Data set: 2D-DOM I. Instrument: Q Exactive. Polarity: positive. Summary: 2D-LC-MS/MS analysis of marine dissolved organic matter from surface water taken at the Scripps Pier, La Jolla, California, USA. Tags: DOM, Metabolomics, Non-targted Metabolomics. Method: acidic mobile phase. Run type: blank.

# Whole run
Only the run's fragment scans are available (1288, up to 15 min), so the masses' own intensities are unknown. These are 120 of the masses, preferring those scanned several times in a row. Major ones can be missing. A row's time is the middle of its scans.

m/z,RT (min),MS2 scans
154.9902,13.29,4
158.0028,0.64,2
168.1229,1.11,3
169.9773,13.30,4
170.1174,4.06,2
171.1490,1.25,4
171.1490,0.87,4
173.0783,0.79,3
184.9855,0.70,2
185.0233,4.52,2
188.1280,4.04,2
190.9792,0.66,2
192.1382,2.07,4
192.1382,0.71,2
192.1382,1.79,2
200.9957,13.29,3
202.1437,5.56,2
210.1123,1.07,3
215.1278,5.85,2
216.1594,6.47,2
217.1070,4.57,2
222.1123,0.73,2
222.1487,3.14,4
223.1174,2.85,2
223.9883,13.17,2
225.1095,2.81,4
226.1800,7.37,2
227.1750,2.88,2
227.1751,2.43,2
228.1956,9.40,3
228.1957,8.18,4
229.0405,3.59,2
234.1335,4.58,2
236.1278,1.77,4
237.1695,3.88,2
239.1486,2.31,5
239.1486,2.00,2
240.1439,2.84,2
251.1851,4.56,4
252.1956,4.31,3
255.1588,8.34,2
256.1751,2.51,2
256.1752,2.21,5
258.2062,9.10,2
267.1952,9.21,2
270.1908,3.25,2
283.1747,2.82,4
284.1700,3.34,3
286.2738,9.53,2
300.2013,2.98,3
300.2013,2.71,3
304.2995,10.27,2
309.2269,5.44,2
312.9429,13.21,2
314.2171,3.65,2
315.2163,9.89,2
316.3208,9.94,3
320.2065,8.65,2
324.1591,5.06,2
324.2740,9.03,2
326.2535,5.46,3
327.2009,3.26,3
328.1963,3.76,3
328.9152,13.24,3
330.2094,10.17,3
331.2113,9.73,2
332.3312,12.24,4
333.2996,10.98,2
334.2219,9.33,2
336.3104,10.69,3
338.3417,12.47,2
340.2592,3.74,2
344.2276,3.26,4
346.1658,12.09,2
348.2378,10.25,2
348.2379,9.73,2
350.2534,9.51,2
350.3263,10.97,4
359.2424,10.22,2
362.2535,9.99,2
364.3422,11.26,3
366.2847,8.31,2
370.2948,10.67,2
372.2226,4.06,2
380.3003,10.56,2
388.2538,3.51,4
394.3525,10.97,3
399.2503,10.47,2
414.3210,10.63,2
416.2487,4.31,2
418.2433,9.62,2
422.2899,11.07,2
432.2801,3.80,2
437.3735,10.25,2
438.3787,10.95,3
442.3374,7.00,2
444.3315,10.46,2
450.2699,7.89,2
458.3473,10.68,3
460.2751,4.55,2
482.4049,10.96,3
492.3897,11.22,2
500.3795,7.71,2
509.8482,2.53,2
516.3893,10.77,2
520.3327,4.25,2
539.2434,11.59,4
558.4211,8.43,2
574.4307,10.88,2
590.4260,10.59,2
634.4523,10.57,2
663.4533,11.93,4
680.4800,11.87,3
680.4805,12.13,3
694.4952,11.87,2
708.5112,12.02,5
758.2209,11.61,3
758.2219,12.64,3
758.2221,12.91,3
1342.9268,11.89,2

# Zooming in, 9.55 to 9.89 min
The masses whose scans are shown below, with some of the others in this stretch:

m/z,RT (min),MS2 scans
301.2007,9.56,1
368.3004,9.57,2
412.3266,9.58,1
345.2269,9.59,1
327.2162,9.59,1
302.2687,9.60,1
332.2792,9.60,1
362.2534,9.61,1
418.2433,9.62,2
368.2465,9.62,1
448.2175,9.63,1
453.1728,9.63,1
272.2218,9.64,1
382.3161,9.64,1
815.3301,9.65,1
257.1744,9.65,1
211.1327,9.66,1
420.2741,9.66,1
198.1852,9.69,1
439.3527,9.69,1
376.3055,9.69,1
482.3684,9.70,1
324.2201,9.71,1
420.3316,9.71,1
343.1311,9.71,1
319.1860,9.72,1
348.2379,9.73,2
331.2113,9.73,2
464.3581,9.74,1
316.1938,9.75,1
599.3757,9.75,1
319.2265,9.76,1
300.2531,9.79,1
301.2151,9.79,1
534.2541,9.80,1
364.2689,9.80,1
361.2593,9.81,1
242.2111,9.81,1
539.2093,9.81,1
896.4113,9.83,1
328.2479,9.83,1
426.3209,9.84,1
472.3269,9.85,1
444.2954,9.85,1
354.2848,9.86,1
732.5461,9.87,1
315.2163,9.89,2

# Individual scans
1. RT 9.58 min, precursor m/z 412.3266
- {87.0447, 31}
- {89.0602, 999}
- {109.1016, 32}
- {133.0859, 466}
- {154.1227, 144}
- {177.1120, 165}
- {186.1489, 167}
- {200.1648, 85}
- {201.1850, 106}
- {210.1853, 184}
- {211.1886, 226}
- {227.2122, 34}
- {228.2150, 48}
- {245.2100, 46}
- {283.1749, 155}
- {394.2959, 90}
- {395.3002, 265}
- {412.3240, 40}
Likely formula C20H42O7 ([M+NH4]+, ion C20H46NO7+). Class: Organooxygen compounds.
Chance of each structure for C20H42O7 [M+NH4]+:
  CCCCCCCCOCCOCCOCCOCCOCCOCCO, p=38%
  CCCCC(CC)COCCOCCOCCOCCOCCOCCO, p=4%
  other, p=58%
Peaks:
  m/z 412.3240 C20H46NO7+ (precursor)
  m/z 395.3002 C20H43O7+ (loss of NH3)
  m/z 283.1749 C12H27O7+
  m/z 210.1853 C13H24NO+
  m/z 201.1850 C12H25O2+
  m/z 200.1648 C11H22NO2+
  m/z 186.1489 C10H20NO2+
  m/z 177.1120 C8H17O4+
  m/z 154.1227 C9H16NO+
  m/z 133.0859 C6H13O3+
  m/z 89.0602 C4H9O2+

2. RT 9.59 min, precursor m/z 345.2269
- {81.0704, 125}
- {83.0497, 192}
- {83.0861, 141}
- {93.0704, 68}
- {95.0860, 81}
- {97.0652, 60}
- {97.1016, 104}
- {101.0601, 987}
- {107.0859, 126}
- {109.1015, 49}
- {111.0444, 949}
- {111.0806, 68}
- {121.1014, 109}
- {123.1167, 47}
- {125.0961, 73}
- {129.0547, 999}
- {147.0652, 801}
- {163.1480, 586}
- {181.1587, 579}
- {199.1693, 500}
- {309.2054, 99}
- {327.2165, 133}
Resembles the [M+H]+ spectrum of 3-hydroxylauroyl glutamic acid (CCCCCCCCCC(O)CC(=O)NC(CCC(=O)O)C(=O)O, m/z 346.2224); the precursor differs by +CH -N. So [M+H]+ of C18H32O6. The link is tentative.
Peaks:
  m/z 327.2165 C18H31O5+ (loss of H2O)
  m/z 181.1587 C12H21O+
  m/z 163.1480 C12H19+
  m/z 147.0652 C6H11O4+
  m/z 129.0547 C6H9O3+
  m/z 125.0961 C8H13O+
  m/z 123.1167 C9H15+
  m/z 121.1014 C9H13+
  m/z 111.0806 C7H11O+
  m/z 109.1015 C8H13+
  m/z 107.0859 C8H11+
  m/z 101.0601 C5H9O2+
  m/z 97.1016 C7H13+
  m/z 97.0652 C6H9O+
  m/z 95.0860 C7H11+
  m/z 93.0704 C7H9+
  m/z 83.0861 C6H11+
  m/z 83.0497 C5H7O+
  m/z 81.0704 C6H9+

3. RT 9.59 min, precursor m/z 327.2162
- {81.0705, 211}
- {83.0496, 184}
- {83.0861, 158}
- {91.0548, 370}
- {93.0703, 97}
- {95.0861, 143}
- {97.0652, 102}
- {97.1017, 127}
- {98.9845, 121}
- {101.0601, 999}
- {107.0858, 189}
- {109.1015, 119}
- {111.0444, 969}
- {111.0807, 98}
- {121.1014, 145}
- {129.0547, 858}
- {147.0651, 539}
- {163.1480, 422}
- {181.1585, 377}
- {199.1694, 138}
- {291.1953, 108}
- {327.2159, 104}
Comes out with scan 2, and the two masses fit one molecule, C18H32O6, as [M+H]+ there and [M+H-H2O]+ here. That would make the ion C18H31O5+.
Peaks:
  m/z 327.2159 C18H31O5+ (precursor)
  m/z 291.1953 C18H27O3+ (loss of 2 H2O)
  m/z 199.1694 C12H23O2+
  m/z 181.1585 C12H21O+
  m/z 163.1480 C12H19+
  m/z 147.0651 C6H11O4+
  m/z 129.0547 C6H9O3+
  m/z 121.1014 C9H13+
  m/z 111.0807 C7H11O+
  m/z 111.0444 C6H7O2+
  m/z 109.1015 C8H13+
  m/z 107.0858 C8H11+
  m/z 101.0601 C5H9O2+
  m/z 97.1017 C7H13+
  m/z 97.0652 C6H9O+
  m/z 95.0861 C7H11+
  m/z 93.0703 C7H9+
  m/z 91.0548 C7H7+
  m/z 83.0861 C6H11+
  m/z 83.0496 C5H7O+
  m/z 81.0705 C6H9+

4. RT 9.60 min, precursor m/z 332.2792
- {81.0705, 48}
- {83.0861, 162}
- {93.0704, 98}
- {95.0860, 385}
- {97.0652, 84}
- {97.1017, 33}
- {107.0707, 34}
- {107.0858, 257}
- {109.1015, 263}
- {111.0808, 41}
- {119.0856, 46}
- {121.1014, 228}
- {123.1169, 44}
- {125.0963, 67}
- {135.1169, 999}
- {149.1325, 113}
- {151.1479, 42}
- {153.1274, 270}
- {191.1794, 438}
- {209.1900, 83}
Likely formula C18H34O4 ([M+NH4]+, ion C18H38NO4+).
Chance of each structure for C18H34O4 [M+NH4]+:
  CC(C)CC(C)(C#CC(C)(CC(C)C)OCCO)OCCO, p=29%
  other, p=71%
Peaks:
  m/z 153.1274 C10H17O+
  m/z 151.1479 C11H19+
  m/z 149.1325 C11H17+
  m/z 135.1169 C10H15+
  m/z 125.0963 C8H13O+
  m/z 123.1169 C9H15+
  m/z 121.1014 C9H13+
  m/z 119.0856 C9H11+
  m/z 111.0808 C7H11O+
  m/z 109.1015 C8H13+
  m/z 107.0858 C8H11+
  m/z 97.0652 C6H9O+
  m/z 95.0860 C7H11+
  m/z 93.0704 C7H9+
  m/z 83.0861 C6H11+
  m/z 81.0705 C6H9+

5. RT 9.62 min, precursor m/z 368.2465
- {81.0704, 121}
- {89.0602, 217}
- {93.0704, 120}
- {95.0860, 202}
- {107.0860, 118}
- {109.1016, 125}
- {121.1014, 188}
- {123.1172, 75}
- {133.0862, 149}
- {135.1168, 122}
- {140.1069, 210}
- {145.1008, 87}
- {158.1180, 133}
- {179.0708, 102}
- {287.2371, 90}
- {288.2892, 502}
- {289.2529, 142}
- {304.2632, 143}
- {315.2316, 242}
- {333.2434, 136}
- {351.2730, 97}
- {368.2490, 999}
Low-mass fragments fit 158.1180 C8H16NO2+, 140.1069 C8H14NO+, 135.1168 C10H15+, 133.0862 C6H13O3+, 123.1172 C9H15+, 121.1014 C9H13+, 109.1016 C8H13+, 107.0860 C8H11+, 95.0860 C7H11+, 93.0704 C7H9+, 89.0602 C4H9O2+, 81.0704 C6H9+.

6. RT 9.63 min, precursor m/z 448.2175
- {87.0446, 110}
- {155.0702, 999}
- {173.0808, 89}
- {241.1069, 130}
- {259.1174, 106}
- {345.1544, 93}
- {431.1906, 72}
Tentatively CC1CC(=O)OC(C)CC(=O)OC(C)CC(=O)OC(C)CC(=O)OC(C)CC(=O)O1 (C20H30O10, [M+NH4]+).
Chance of each structure for C20H30O10 [M+NH4]+:
  CC1CC(=O)OC(C)CC(=O)OC(C)CC(=O)OC(C)CC(=O)OC(C)CC(=O)O1, p=66%
  CCC1OC(=O)C(CC)OC(=O)C(CC)OC(=O)C(CC)OC(=O)C(CC)OC1=O, p=3%
  other, p=31%
Peaks:
  m/z 431.1906 C20H31O10+ (loss of NH3)
  m/z 345.1544 C16H25O8+
  m/z 259.1174 C12H19O6+
  m/z 241.1069 C12H17O5+
  m/z 173.0808 C8H13O4+
  m/z 155.0702 C8H11O3+
  m/z 87.0446 C4H7O2+

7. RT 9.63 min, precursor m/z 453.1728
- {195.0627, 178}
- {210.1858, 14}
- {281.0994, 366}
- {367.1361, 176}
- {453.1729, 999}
Appears at about the same time as scan 6, and together they fit one molecule, C20H30O10, as [M+NH4]+ there and [M+Na]+ here. Tentatively CC1CC(=O)OC(C)CC(=O)OC(C)CC(=O)OC(C)CC(=O)OC(C)CC(=O)O1 or a related isomer (C20H30O10, [M+Na]+). Class: Carboxylic acids and derivatives.
Chance of each structure for C20H30O10 [M+Na]+:
  CC1CC(=O)OC(C)CC(=O)OC(C)CC(=O)OC(C)CC(=O)OC(C)CC(=O)O1, p=32%
  CCC1OC(=O)C(CC)OC(=O)C(CC)OC(=O)C(CC)OC(=O)C(CC)OC1=O, p=4%
  other, p=64%
Peaks:
  m/z 453.1729 C20H30NaO10+ (precursor)
  m/z 367.1361 C16H24NaO8+ (loss of C4H6O2)
  m/z 281.0994 C12H18NaO6+
  m/z 195.0627 C8H12NaO4+

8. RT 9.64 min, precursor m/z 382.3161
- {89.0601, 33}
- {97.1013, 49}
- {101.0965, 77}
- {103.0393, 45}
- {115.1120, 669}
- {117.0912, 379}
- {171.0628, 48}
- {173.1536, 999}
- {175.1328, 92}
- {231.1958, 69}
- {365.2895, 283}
Likely formula C19H40O6 ([M+NH4]+, ion C19H44NO6+). Class: Organooxygen compounds.
Peaks:
  m/z 365.2895 C19H41O6+ (loss of NH3)
  m/z 175.1328 C9H19O3+
  m/z 173.1536 C10H21O2+
  m/z 117.0912 C6H13O2+
  m/z 115.1120 C7H15O+
  m/z 103.0393 C4H7O3+
  m/z 101.0965 C6H13O+
  m/z 97.1013 C7H13+

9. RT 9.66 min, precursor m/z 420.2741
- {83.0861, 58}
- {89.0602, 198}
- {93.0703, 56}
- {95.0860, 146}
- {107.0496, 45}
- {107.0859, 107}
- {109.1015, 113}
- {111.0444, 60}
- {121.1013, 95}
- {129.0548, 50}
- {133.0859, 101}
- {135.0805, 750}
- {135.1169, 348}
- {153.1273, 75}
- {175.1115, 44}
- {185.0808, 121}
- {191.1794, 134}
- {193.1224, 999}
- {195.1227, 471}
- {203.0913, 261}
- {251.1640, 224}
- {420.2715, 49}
Ion formula C24H38NO5+; adduct and structure open. Class: Benzene and substituted derivatives.
Peaks:
  m/z 420.2715 C24H38NO5+ (precursor)
  m/z 251.1640 C15H23O3+
  m/z 203.0913 C9H15O5+
  m/z 195.1227 C8H19O5+
  m/z 193.1224 C12H17O2+
  m/z 191.1794 C14H23+
  m/z 185.0808 C9H13O4+
  m/z 175.1115 C12H15O+
  m/z 153.1273 C10H17O+
  m/z 135.1169 C10H15+
  m/z 135.0805 C9H11O+
  m/z 129.0548 C6H9O3+
  m/z 121.1013 C9H13+
  m/z 111.0444 C6H7O2+
  m/z 109.1015 C8H13+
  m/z 107.0859 C8H11+
  m/z 107.0496 C7H7O+
  m/z 95.0860 C7H11+
  m/z 93.0703 C7H9+
  m/z 83.0861 C6H11+

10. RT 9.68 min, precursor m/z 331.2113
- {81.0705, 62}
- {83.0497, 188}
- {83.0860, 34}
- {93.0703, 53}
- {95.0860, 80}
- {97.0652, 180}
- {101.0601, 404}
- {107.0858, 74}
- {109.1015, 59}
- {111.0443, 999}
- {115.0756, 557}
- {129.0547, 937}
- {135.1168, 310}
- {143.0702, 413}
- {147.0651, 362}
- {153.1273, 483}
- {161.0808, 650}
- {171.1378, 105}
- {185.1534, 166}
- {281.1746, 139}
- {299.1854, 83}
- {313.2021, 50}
Ion formula C17H31O6+; adduct and structure open. Class: Fatty Acyls.
Peaks:
  m/z 313.2021 C17H29O5+ (loss of H2O)
  m/z 299.1854 C16H27O5+ (loss of CH4O)
  m/z 281.1746 C16H25O4+
  m/z 185.1534 C11H21O2+
  m/z 171.1378 C10H19O2+
  m/z 161.0808 C7H13O4+
  m/z 153.1273 C10H17O+
  m/z 147.0651 C6H11O4+
  m/z 143.0702 C7H11O3+
  m/z 135.1168 C10H15+
  m/z 129.0547 C6H9O3+
  m/z 115.0756 C6H11O2+
  m/z 111.0443 C6H7O2+
  m/z 109.1015 C8H13+
  m/z 107.0858 C8H11+
  m/z 101.0601 C5H9O2+
  m/z 97.0652 C6H9O+
  m/z 95.0860 C7H11+
  m/z 93.0703 C7H9+
  m/z 83.0497 C5H7O+
  m/z 81.0705 C6H9+

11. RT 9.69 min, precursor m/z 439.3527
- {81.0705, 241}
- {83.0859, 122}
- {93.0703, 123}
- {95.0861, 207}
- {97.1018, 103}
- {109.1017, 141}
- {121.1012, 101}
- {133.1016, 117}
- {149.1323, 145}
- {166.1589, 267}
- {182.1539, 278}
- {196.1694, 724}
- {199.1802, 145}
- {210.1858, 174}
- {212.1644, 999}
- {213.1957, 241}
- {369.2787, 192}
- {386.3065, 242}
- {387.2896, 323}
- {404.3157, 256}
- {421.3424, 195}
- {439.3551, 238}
Likely formula C25H46N2O4 ([M+H]+, ion C25H47N2O4+).
Peaks:
  m/z 439.3551 C25H47N2O4+ (precursor)
  m/z 421.3424 C25H45N2O3+ (loss of H2O)
  m/z 404.3157 C25H42NO3+ (loss of H2O + NH3)
  m/z 386.3065 C25H40NO2+ (loss of 2 H2O + NH3)
  m/z 213.1957 C12H25N2O+
  m/z 212.1644 C12H22NO2+
  m/z 210.1858 C13H24NO+
  m/z 199.1802 C11H23N2O+
  m/z 196.1694 C12H22NO+
  m/z 182.1539 C11H20NO+
  m/z 166.1589 C11H20N+
  m/z 149.1323 C11H17+
  m/z 133.1016 C10H13+
  m/z 121.1012 C9H13+
  m/z 109.1017 C8H13+
  m/z 97.1018 C7H13+
  m/z 95.0861 C7H11+
  m/z 93.0703 C7H9+
  m/z 83.0859 C6H11+
  m/z 81.0705 C6H9+

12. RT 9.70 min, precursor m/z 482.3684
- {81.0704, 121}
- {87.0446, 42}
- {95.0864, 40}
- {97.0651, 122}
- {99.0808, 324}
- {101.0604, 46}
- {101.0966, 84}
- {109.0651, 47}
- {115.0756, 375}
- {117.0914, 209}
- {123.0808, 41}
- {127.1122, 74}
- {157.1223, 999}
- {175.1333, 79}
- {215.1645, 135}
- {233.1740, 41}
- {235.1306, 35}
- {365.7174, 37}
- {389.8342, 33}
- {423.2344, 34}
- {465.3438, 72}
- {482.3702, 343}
Likely formula C24H48O8 ([M+NH4]+, ion C24H52NO8+).
Chance of each structure for C24H48O8 [M+NH4]+:
  C=CCOCC(C)OCC(C)OCC(C)OCC(C)OCC(C)OCC(C)OCC(C)O (in silico), p=16%
  1,5,9,13,17,21,25,29-octaoxacyclodotriacontane, C1COCCCOCCCOCCCOCCCOCCCOCCCOCCCOC1, p=5%
  CCC(C)(C)C(=O)OCCCOCCCOCCCOCCCOCCCOCCCO, p=5%
  other, p=74%
Peaks:
  m/z 482.3702 C24H52NO8+ (precursor)
  m/z 465.3438 C24H49O8+ (loss of NH3)
  m/z 215.1645 C12H23O3+
  m/z 175.1333 C9H19O3+
  m/z 157.1223 C9H17O2+
  m/z 127.1122 C8H15O+
  m/z 123.0808 C8H11O+
  m/z 117.0914 C6H13O2+
  m/z 115.0756 C6H11O2+
  m/z 109.0651 C7H9O+
  m/z 101.0966 C6H13O+
  m/z 101.0604 C5H9O2+
  m/z 99.0808 C6H11O+
  m/z 97.0651 C6H9O+
  m/z 95.0864 C7H11+
  m/z 87.0446 C4H7O2+
  m/z 81.0704 C6H9+

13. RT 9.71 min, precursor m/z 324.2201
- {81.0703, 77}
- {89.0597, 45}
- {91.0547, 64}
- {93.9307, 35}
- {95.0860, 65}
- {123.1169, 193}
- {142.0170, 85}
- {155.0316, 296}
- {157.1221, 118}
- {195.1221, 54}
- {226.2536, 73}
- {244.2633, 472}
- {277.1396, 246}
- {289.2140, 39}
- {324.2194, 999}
Losses from the precursor: SO3 to 244.2633. Low-mass fragments fit 123.1169 C9H15+, 95.0860 C7H11+, 91.0547 C7H7+, 89.0597 C4H9O2+, 81.0703 C6H9+.

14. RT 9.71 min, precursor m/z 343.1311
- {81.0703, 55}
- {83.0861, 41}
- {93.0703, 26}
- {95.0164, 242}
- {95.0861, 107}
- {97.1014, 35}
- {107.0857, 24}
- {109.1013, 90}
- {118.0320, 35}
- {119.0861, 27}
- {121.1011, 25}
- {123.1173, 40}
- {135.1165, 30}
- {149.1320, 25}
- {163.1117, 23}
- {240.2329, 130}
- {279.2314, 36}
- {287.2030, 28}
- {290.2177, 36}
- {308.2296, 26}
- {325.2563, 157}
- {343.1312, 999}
Low-mass fragments fit 163.1117 C11H15O+, 123.1173 C9H15+, 121.1011 C9H13+, 119.0861 C9H11+, 109.1013 C8H13+, 107.0857 C8H11+, 97.1014 C7H13+, 95.0861 C7H11+, 93.0703 C7H9+, 83.0861 C6H11+, 81.0703 C6H9+.

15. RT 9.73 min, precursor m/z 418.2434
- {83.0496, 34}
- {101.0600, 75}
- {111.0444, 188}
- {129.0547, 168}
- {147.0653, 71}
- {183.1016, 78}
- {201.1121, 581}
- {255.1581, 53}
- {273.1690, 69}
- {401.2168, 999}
Ion formula C20H36NO8+; adduct and structure open. Class: Carboxylic acids and derivatives.
Peaks:
  m/z 401.2168 C20H33O8+ (loss of NH3)
  m/z 201.1121 C10H17O4+
  m/z 183.1016 C10H15O3+
  m/z 147.0653 C6H11O4+
  m/z 129.0547 C6H9O3+
  m/z 111.0444 C6H7O2+
  m/z 101.0600 C5H9O2+

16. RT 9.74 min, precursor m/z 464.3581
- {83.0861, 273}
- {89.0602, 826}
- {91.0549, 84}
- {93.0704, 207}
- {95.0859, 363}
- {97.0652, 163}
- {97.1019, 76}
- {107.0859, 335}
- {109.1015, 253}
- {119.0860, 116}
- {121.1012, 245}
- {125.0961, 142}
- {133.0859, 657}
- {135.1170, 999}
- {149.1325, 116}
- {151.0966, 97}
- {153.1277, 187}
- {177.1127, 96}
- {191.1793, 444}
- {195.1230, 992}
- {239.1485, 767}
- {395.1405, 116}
Likely formula C24H46O7 ([M+NH4]+, ion C24H50NO7+).
Peaks:
  m/z 239.1485 C10H23O6+
  m/z 195.1230 C8H19O5+
  m/z 191.1793 C14H23+
  m/z 153.1277 C10H17O+
  m/z 151.0966 C6H15O4+
  m/z 149.1325 C11H17+
  m/z 135.1170 C10H15+
  m/z 125.0961 C8H13O+
  m/z 121.1012 C9H13+
  m/z 119.0860 C9H11+
  m/z 109.1015 C8H13+
  m/z 107.0859 C8H11+
  m/z 97.1019 C7H13+
  m/z 97.0652 C6H9O+
  m/z 95.0859 C7H11+
  m/z 93.0704 C7H9+
  m/z 91.0549 C7H7+
  m/z 83.0861 C6H11+

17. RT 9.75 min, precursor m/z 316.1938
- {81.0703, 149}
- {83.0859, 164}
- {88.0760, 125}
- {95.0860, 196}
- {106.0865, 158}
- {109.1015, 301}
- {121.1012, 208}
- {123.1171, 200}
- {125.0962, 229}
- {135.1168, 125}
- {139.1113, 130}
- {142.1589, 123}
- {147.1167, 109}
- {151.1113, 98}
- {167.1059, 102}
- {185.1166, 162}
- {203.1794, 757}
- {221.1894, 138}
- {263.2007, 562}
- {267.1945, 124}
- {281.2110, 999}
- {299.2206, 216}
Low-mass fragments fit 142.1589 C9H20N+, 135.1168 C10H15+, 125.0962 C8H13O+, 123.1171 C9H15+, 121.1012 C9H13+, 109.1015 C8H13+, 106.0865 C4H12NO2+, 95.0860 C7H11+, 88.0760 C4H10NO+, 83.0859 C6H11+, 81.0703 C6H9+.

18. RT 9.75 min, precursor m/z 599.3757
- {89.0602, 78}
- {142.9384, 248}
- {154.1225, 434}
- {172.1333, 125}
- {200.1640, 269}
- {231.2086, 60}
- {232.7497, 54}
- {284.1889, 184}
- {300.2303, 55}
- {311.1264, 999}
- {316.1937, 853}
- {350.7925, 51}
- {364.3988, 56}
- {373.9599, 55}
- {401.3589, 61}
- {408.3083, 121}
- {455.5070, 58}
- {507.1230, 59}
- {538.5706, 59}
Low-mass fragments fit 172.1333 C9H18NO2+, 154.1225 C9H16NO+, 89.0602 C4H9O2+.

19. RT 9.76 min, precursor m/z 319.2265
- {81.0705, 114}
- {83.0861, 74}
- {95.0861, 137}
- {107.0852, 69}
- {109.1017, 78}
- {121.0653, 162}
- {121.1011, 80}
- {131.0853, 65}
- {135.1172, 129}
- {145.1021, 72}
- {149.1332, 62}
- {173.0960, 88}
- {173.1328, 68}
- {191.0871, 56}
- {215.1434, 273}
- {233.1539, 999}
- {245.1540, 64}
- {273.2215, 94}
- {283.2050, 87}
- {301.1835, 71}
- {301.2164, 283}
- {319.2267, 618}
Ion formula C20H31O3+; adduct and structure open.
Peaks:
  m/z 319.2267 C20H31O3+ (precursor)
  m/z 301.2164 C20H29O2+ (loss of H2O)
  m/z 273.2215 C19H29O+ (loss of CH2O2)
  m/z 245.1540 C16H21O2+ (loss of C4H10O)
  m/z 233.1539 C15H21O2+ (loss of C5H10O)
  m/z 215.1434 C15H19O+
  m/z 173.1328 C13H17+
  m/z 173.0960 C12H13O+
  m/z 149.1332 C11H17+
  m/z 145.1021 C11H13+
  m/z 135.1172 C10H15+
  m/z 131.0853 C10H11+
  m/z 121.1011 C9H13+
  m/z 121.0653 C8H9O+
  m/z 109.1017 C8H13+
  m/z 107.0852 C8H11+
  m/z 95.0861 C7H11+
  m/z 83.0861 C6H11+
  m/z 81.0705 C6H9+

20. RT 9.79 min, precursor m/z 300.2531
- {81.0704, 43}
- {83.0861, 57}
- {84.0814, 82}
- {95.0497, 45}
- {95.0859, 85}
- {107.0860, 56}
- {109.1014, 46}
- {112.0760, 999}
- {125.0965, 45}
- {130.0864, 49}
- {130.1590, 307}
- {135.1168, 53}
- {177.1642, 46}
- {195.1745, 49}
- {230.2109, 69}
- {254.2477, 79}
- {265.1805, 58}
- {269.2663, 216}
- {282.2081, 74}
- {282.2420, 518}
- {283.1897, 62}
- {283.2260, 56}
Likely formula C17H33NO3 ([M+H]+, ion C17H34NO3+).
Peaks:
  m/z 254.2477 C16H32NO+ (loss of CH2O2)
  m/z 230.2109 C13H28NO2+ (loss of C4H6O)
  m/z 195.1745 C13H23O+
  m/z 135.1168 C10H15+
  m/z 130.1590 C8H20N+
  m/z 130.0864 C6H12NO2+
  m/z 125.0965 C8H13O+
  m/z 112.0760 C6H10NO+
  m/z 109.1014 C8H13+
  m/z 107.0860 C8H11+
  m/z 95.0859 C7H11+
  m/z 95.0497 C6H7O+
  m/z 84.0814 C5H10N+
  m/z 83.0861 C6H11+
  m/z 81.0704 C6H9+

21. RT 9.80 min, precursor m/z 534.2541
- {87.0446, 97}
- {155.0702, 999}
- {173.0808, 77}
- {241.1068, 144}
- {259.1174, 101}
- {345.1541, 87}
Tentatively CC1CC(=O)OC(C)CC(=O)OC(C)CC(=O)OC(C)CC(=O)OC(C)CC(=O)OC(C)CC(=O)O1 (C24H36O12, [M+NH4]+).
Chance of each structure for C24H36O12 [M+NH4]+:
  CC1CC(=O)OC(C)CC(=O)OC(C)CC(=O)OC(C)CC(=O)OC(C)CC(=O)OC(C)CC(=O)O1, p=61%
  CCC1OC(=O)C(CC)OC(=O)C(CC)OC(=O)C(CC)OC(=O)C(CC)OC(=O)C(CC)OC1=O, p=9%
  other, p=30%
Peaks:
  m/z 345.1541 C16H25O8+
  m/z 259.1174 C12H19O6+
  m/z 241.1068 C12H17O5+
  m/z 173.0808 C8H13O4+
  m/z 155.0702 C8H11O3+
  m/z 87.0446 C4H7O2+

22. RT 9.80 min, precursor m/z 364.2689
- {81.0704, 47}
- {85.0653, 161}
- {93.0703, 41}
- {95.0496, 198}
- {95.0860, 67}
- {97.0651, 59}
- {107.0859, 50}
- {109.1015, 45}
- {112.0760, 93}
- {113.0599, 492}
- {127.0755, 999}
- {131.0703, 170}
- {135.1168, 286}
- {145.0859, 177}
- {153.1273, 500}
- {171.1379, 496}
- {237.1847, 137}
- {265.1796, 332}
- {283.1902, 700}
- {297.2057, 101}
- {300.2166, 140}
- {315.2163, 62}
Likely formula C18H34O6 ([M+NH4]+, ion C18H38NO6+).
Peaks:
  m/z 315.2163 C17H31O5+
  m/z 300.2166 C16H30NO4+
  m/z 297.2057 C17H29O4+
  m/z 283.1902 C16H27O4+
  m/z 265.1796 C16H25O3+
  m/z 237.1847 C15H25O2+
  m/z 171.1379 C10H19O2+
  m/z 153.1273 C10H17O+
  m/z 145.0859 C7H13O3+
  m/z 135.1168 C10H15+
  m/z 131.0703 C6H11O3+
  m/z 127.0755 C7H11O2+
  m/z 113.0599 C6H9O2+
  m/z 109.1015 C8H13+
  m/z 107.0859 C8H11+
  m/z 97.0651 C6H9O+
  m/z 95.0860 C7H11+
  m/z 95.0496 C6H7O+
  m/z 93.0703 C7H9+
  m/z 85.0653 C5H9O+
  m/z 81.0704 C6H9+

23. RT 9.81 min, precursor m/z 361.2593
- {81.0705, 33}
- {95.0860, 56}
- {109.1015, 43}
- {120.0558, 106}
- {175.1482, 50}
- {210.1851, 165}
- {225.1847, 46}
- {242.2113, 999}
Ranked ion formulas (unconfirmed): C20H33N4O2+, score 0.76. Assuming C20H33N4O2+: fragments: 242.2113 C14H28NO2+, 225.1847 C14H25O2+, 210.1851 C13H24NO+, 175.1482 C13H19+, 120.0558 C6H6N3+, 109.1015 C8H13+, 95.0860 C7H11+.

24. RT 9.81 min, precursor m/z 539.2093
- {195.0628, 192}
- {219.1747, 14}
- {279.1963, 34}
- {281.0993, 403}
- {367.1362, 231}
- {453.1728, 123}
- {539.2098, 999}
Comes out with scan 21, and the two masses fit one molecule, C24H36O12, as [M+NH4]+ there and [M+Na]+ here. So this ion is probably C24H36NaO12+.
Peaks:
  m/z 539.2098 C24H36NaO12+ (precursor)
  m/z 453.1728 C20H30NaO10+ (loss of C4H6O2)
  m/z 367.1362 C16H24NaO8+
  m/z 281.0993 C12H18NaO6+
  m/z 279.1963 C17H27O3+
  m/z 195.0628 C8H12NaO4+

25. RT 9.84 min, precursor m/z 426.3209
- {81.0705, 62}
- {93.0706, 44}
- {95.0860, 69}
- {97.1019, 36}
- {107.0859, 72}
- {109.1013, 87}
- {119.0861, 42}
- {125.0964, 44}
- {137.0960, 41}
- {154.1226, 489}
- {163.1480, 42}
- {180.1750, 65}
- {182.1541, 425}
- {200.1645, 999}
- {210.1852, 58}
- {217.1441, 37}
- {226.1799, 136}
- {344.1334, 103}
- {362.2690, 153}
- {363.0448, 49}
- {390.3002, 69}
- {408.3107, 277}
Likely formula C24H43NO5 ([M+H]+, ion C24H44NO5+).
Peaks:
  m/z 408.3107 C24H42NO4+ (loss of H2O)
  m/z 390.3002 C24H40NO3+ (loss of 2 H2O)
  m/z 362.2690 C22H36NO3+
  m/z 226.1799 C13H24NO2+
  m/z 210.1852 C13H24NO+
  m/z 200.1645 C11H22NO2+
  m/z 182.1541 C11H20NO+
  m/z 180.1750 C12H22N+
  m/z 163.1480 C12H19+
  m/z 154.1226 C9H16NO+
  m/z 137.0960 C9H13O+
  m/z 125.0964 C8H13O+
  m/z 119.0861 C9H11+
  m/z 109.1013 C8H13+
  m/z 107.0859 C8H11+
  m/z 95.0860 C7H11+
  m/z 93.0706 C7H9+
  m/z 81.0705 C6H9+

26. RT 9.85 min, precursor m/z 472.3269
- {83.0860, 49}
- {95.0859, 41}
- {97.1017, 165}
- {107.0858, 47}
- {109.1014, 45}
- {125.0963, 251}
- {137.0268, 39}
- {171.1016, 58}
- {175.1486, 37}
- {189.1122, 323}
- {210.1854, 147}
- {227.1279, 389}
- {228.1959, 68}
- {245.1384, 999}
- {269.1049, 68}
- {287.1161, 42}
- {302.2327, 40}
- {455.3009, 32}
Tentative composition C25H46NO7+.
Peaks:
  m/z 245.1384 C12H21O5+
  m/z 228.1959 C13H26NO2+
  m/z 227.1279 C12H19O4+
  m/z 210.1854 C13H24NO+
  m/z 189.1122 C9H17O4+
  m/z 171.1016 C9H15O3+
  m/z 125.0963 C8H13O+
  m/z 109.1014 C8H13+
  m/z 107.0858 C8H11+
  m/z 97.1017 C7H13+
  m/z 95.0859 C7H11+
  m/z 83.0860 C6H11+

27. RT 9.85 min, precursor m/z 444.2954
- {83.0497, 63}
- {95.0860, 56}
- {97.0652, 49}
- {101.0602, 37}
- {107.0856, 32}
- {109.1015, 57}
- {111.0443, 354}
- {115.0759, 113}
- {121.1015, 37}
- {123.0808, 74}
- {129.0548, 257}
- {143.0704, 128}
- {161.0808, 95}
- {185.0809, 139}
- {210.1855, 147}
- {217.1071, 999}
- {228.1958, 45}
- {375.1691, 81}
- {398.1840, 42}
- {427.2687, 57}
Ion formula C23H42NO7+; adduct and structure open.
Peaks:
  m/z 427.2687 C23H39O7+ (loss of NH3)
  m/z 228.1958 C13H26NO2+
  m/z 217.1071 C10H17O5+
  m/z 210.1855 C13H24NO+
  m/z 185.0809 C9H13O4+
  m/z 161.0808 C7H13O4+
  m/z 143.0704 C7H11O3+
  m/z 129.0548 C6H9O3+
  m/z 123.0808 C8H11O+
  m/z 115.0759 C6H11O2+
  m/z 111.0443 C6H7O2+
  m/z 109.1015 C8H13+
  m/z 97.0652 C6H9O+
  m/z 95.0860 C7H11+
  m/z 83.0497 C5H7O+

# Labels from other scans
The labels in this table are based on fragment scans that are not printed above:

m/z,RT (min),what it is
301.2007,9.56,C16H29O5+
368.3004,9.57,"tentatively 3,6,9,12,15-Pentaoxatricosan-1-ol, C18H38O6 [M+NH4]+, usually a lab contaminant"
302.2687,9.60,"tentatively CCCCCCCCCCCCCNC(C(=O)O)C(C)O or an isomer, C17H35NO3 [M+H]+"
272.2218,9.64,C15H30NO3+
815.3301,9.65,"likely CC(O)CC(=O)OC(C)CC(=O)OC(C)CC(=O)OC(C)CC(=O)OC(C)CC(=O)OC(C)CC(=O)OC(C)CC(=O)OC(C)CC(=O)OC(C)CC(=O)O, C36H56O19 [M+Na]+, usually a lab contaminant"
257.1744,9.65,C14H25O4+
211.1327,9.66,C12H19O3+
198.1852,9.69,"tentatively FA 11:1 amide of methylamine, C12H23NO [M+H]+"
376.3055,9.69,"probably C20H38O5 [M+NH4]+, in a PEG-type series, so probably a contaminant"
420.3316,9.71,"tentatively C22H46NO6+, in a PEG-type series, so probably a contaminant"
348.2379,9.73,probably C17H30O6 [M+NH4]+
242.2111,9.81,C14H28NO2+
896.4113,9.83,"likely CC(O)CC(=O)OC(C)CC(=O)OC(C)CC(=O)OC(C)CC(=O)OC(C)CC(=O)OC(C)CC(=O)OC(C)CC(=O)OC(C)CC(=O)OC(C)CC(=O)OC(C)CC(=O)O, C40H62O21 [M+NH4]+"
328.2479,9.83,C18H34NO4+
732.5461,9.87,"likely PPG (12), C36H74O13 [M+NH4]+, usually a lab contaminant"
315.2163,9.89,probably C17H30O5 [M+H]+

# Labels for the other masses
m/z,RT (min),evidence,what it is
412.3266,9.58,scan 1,probably C20H42O7 [M+NH4]+
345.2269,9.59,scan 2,probably C18H32O6 [M+H]+
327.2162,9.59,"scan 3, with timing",probably [M+H-H2O]+ of the molecule that gives 345.2269 (C18H32O6)
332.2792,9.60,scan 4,"probably C18H34O4 [M+NH4]+, in a PEG-type series, so probably a contaminant"
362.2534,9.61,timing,probably [M+NH4]+ of the molecule that gives 345.2269 (C18H32O6)
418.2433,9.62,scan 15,C20H36NO8+
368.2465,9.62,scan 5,unknown
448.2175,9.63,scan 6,"tentatively CC1CC(=O)OC(C)CC(=O)OC(C)CC(=O)OC(C)CC(=O)OC(C)CC(=O)O1, C20H30O10 [M+NH4]+, usually a lab contaminant"
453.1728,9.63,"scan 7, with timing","probably [M+Na]+ of the molecule that gives 448.2175 (C20H30O10), usually a lab contaminant"
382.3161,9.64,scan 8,probably C19H40O6 [M+NH4]+
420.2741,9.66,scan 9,C24H38NO5+
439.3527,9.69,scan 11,probably C25H46N2O4 [M+H]+
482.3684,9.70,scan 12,probably C24H48O8 [M+NH4]+
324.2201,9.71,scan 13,unknown
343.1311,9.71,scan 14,unknown
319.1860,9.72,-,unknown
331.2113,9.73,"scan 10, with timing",probably [M+H]+ of the molecule that gives 348.2379 (C17H30O6)
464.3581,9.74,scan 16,"probably C24H46O7 [M+NH4]+, in a PEG-type series, so probably a contaminant"
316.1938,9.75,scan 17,unknown
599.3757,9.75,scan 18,unknown
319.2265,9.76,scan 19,C20H31O3+
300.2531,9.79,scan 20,probably C17H33NO3 [M+H]+
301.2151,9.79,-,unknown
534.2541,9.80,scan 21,"tentatively CC1CC(=O)OC(C)CC(=O)OC(C)CC(=O)OC(C)CC(=O)OC(C)CC(=O)OC(C)CC(=O)O1, C24H36O12 [M+NH4]+, usually a lab contaminant"
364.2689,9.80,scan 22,probably C18H34O6 [M+NH4]+
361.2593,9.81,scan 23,unknown
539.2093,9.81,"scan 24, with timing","probably [M+Na]+ of the molecule that gives 534.2541 (C24H36O12), usually a lab contaminant"
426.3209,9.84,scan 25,probably C24H43NO5 [M+H]+
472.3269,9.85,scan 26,tentatively C25H46NO7+
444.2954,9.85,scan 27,C23H42NO7+
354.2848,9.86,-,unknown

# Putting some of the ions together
- At 9.59 min, 3 masses probably come from one molecule, C18H32O6: 345.2269 [M+H]+, 362.2534 [M+NH4]+ and 327.2162 [M+H-H2O]+.
- At 9.63 min, 2 masses probably come from one molecule, tentatively CC1CC(=O)OC(C)CC(=O)OC(C)CC(=O)OC(C)CC(=O)OC(C)CC(=O)O1 (C20H30O10), usually a lab contaminant: 448.2175 [M+NH4]+ and 453.1728 [M+Na]+.
- At 9.73 min, 2 masses probably come from one molecule, C17H30O6: 348.2379 [M+NH4]+ and 331.2113 [M+H]+.
- At 9.80 min, 2 masses probably come from one molecule, tentatively CC1CC(=O)OC(C)CC(=O)OC(C)CC(=O)OC(C)CC(=O)OC(C)CC(=O)OC(C)CC(=O)O1 (C24H36O12), usually a lab contaminant: 534.2541 [M+NH4]+ and 539.2093 [M+Na]+.